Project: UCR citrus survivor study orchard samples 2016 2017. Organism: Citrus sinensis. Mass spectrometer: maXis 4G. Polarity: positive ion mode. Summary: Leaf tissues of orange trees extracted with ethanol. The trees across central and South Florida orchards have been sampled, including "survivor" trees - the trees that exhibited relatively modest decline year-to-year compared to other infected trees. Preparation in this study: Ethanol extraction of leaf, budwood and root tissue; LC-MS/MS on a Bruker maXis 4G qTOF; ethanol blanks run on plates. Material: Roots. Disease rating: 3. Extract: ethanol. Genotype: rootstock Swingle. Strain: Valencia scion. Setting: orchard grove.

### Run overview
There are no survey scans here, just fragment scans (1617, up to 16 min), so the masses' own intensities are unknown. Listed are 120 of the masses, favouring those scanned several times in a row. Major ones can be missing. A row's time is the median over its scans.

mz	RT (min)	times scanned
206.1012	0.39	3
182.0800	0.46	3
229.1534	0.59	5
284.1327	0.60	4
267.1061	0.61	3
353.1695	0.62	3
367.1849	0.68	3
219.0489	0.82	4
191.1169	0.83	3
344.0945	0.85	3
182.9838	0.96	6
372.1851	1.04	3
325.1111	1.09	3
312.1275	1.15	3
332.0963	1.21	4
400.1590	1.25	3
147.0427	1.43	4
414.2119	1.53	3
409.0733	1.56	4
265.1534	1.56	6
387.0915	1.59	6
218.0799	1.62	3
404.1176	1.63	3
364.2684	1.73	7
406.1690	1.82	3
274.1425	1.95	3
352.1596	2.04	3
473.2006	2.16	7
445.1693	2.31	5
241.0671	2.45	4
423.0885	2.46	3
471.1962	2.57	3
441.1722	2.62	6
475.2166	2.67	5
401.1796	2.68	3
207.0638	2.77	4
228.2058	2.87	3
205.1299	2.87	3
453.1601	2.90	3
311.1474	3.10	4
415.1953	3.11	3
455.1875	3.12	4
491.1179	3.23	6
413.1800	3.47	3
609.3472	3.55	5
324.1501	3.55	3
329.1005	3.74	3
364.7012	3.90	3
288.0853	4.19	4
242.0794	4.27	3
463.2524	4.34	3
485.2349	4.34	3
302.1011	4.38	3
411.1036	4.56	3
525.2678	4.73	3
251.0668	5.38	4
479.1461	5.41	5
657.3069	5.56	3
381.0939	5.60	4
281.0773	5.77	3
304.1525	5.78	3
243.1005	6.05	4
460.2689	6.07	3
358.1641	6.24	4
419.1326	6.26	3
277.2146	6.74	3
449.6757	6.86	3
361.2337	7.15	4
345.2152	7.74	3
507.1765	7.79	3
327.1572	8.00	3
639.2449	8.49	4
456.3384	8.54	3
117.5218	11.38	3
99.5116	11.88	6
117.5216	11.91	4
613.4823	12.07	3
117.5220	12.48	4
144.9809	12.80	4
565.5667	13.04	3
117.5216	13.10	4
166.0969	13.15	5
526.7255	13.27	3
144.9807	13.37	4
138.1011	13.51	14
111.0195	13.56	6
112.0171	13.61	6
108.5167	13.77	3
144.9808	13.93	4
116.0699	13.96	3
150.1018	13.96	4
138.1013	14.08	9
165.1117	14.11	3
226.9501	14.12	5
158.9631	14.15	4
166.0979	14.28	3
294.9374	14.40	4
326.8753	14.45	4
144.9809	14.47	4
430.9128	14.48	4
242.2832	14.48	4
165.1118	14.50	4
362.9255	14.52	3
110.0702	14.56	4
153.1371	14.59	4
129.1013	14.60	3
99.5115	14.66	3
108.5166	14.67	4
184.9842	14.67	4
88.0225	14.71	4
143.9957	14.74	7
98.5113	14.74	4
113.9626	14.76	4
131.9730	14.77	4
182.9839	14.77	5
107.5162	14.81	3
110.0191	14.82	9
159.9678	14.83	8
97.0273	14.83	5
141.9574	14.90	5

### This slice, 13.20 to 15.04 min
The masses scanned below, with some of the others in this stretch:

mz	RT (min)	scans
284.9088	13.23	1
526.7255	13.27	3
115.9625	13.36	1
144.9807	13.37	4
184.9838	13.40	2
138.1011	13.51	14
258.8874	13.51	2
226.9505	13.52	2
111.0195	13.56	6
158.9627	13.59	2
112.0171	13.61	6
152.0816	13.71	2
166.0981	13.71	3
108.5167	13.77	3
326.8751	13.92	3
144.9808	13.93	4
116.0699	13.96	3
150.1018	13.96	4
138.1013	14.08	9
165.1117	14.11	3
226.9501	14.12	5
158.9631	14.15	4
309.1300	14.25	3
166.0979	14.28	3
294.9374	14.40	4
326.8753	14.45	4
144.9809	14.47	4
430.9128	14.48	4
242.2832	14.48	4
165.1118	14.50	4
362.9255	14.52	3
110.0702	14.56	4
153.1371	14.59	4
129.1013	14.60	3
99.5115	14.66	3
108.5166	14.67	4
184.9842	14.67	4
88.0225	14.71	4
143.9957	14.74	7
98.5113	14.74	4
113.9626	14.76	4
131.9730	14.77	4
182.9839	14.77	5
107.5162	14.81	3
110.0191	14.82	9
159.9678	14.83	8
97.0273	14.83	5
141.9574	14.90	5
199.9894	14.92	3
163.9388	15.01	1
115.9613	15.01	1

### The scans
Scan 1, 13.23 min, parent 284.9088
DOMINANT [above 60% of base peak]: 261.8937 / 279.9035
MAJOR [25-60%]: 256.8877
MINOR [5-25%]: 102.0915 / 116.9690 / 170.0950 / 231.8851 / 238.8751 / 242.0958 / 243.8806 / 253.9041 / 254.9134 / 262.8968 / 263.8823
Reads as inorganic or metal-containing ion. This scan alone may not settle the call. Confidence 0.76.

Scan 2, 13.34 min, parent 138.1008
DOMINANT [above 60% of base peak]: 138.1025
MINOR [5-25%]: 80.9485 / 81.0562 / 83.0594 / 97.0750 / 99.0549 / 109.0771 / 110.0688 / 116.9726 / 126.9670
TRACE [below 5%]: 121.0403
Neutral losses: C2H4 to 110.0688. Ion formula probably C7H12N3+. This scan alone may not settle the call.

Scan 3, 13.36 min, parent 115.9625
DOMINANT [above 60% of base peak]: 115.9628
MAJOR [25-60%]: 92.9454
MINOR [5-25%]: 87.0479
Reads as inorganic or metal-containing ion. This scan alone may not settle the call. Confidence 0.77.

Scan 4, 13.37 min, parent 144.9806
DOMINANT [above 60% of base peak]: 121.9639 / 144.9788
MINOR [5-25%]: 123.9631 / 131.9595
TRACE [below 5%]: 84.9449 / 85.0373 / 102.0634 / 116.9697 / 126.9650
Reads as inorganic or metal-containing ion. Confidence 0.80.

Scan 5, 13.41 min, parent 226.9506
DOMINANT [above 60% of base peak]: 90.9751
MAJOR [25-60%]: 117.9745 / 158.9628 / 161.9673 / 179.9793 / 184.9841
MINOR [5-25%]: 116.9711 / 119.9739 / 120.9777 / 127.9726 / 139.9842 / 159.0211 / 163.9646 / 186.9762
Reads as salt cluster ion. This scan alone may not settle the call. Confidence 0.78.

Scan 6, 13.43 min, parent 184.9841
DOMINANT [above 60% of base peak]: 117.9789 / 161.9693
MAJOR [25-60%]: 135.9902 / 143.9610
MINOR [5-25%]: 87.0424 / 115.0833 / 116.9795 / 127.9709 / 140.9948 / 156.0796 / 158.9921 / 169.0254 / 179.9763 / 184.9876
Reads as inorganic or metal-containing ion. Confidence 0.80.

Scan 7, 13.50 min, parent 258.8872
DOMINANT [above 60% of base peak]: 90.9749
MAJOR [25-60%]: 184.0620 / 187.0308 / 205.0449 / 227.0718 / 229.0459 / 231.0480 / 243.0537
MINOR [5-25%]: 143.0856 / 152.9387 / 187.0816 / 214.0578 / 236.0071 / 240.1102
Not annotated.

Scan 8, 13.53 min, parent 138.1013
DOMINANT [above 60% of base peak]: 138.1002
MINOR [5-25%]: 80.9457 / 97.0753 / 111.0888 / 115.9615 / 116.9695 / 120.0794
Ion formula probably C7H12N3+. This scan alone may not settle the call.

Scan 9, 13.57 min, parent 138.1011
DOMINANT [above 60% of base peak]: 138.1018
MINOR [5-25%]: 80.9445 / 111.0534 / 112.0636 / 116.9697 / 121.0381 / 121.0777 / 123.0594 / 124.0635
Ion formula C7H12N3+; adduct and structure open. This scan alone may not settle the call.

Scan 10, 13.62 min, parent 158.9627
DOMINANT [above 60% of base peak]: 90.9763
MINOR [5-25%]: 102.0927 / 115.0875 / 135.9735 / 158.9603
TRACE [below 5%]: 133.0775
Reads as salt cluster ion. This scan alone may not settle the call. Confidence 0.94.

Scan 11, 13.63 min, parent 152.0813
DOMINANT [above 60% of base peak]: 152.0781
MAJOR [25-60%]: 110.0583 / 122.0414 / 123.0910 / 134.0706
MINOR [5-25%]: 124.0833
Neutral losses: H2O to 134.0706. C7H10N3O+; most likely C7H9N3O as [M+H]+. No structure assigned.

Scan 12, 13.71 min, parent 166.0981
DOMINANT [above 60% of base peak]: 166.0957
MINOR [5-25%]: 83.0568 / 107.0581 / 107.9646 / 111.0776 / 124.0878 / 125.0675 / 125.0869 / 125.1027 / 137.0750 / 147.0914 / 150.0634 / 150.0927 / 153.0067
Neutral losses: C2H2O to 124.0878. Ion formula C8H12N3O+; adduct and structure open. This scan alone may not settle the call.

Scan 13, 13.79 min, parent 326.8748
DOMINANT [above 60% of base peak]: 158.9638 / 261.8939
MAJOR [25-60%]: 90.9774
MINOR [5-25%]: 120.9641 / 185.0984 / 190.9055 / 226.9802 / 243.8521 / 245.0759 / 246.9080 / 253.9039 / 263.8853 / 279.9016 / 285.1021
Likely salt cluster ion: C2H6O6Cl2Na4K+. This scan alone may not settle the call. Confidence 0.93.

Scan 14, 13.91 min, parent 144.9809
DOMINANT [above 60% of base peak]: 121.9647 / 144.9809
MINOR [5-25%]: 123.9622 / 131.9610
Reads as inorganic or metal-containing ion. Confidence 0.80.

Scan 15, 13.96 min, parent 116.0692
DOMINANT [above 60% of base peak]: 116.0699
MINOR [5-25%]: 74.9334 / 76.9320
Ion formula C5H10NO2+; adduct and structure open. This scan alone may not settle the call.

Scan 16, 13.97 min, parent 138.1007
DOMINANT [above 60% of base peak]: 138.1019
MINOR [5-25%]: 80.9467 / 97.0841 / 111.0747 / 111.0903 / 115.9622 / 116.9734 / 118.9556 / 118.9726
Neutral losses: HCN to 111.0903. Ion formula probably C7H12N3+. This scan alone may not settle the call.

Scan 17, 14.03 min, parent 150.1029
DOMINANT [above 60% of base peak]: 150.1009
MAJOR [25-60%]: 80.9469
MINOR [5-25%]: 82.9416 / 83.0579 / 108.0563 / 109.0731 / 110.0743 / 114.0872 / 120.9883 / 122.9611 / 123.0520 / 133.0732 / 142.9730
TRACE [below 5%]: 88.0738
Neutral losses: C3H6 to 108.0563. Ion formula C8H12N3+; adduct and structure open. This scan alone may not settle the call.

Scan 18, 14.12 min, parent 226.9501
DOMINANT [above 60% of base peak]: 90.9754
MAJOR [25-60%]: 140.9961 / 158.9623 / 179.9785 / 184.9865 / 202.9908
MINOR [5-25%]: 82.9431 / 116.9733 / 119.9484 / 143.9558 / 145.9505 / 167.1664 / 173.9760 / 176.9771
Reads as salt cluster ion. This scan alone may not settle the call. Confidence 0.78.

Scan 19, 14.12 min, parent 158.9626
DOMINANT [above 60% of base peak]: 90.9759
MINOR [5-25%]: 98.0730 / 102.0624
Reads as salt cluster ion. This scan alone may not settle the call. Confidence 0.95.

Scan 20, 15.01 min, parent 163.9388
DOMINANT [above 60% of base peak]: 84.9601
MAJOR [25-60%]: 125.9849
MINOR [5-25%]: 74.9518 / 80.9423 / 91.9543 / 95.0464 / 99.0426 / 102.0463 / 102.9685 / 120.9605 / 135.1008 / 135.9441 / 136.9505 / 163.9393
Neutral losses: CO to 135.9441.

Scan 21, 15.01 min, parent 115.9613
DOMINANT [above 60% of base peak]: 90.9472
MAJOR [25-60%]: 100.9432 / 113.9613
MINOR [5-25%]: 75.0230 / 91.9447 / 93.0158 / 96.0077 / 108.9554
Reads as inorganic or metal-containing ion. Confidence 0.80.

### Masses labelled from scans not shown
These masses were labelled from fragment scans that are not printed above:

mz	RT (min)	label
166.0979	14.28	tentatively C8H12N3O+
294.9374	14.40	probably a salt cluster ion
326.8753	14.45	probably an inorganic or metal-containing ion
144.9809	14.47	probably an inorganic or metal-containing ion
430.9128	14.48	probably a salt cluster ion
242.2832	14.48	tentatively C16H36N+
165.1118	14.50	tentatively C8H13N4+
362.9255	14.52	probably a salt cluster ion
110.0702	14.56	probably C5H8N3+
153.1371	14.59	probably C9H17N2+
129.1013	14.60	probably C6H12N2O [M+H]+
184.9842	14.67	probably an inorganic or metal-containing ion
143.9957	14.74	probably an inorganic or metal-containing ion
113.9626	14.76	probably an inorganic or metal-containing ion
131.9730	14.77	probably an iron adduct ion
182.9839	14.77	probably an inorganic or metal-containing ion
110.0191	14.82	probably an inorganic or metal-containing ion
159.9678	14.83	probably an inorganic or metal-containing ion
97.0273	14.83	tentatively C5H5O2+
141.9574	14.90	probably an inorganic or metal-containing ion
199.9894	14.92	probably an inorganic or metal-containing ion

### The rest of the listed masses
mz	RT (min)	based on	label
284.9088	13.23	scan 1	probably an inorganic or metal-containing ion
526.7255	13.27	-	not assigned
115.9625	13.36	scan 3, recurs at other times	probably an inorganic or metal-containing ion (perhaps background, or a peak's tail)
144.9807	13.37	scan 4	probably an inorganic or metal-containing ion
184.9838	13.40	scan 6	probably an inorganic or metal-containing ion
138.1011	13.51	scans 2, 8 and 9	tentatively C7H12N3+
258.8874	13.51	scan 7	not assigned
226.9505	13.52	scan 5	probably a salt cluster ion
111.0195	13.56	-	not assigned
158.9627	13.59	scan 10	probably a salt cluster ion
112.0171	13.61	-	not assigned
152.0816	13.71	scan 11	probably C7H9N3O [M+H]+
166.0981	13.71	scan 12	probably C8H12N3O+
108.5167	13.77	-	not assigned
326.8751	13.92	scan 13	probably a salt cluster ion
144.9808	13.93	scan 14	probably an inorganic or metal-containing ion
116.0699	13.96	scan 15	probably C5H10NO2+
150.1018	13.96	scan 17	probably C8H12N3+
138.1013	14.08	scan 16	tentatively C7H12N3+
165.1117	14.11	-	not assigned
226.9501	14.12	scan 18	probably a salt cluster ion
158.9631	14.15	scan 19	probably a salt cluster ion
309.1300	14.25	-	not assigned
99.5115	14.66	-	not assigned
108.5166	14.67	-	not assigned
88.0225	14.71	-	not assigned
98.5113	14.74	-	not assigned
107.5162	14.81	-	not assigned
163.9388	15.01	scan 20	not assigned
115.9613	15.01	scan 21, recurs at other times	probably an inorganic or metal-containing ion (perhaps background, or a peak's tail)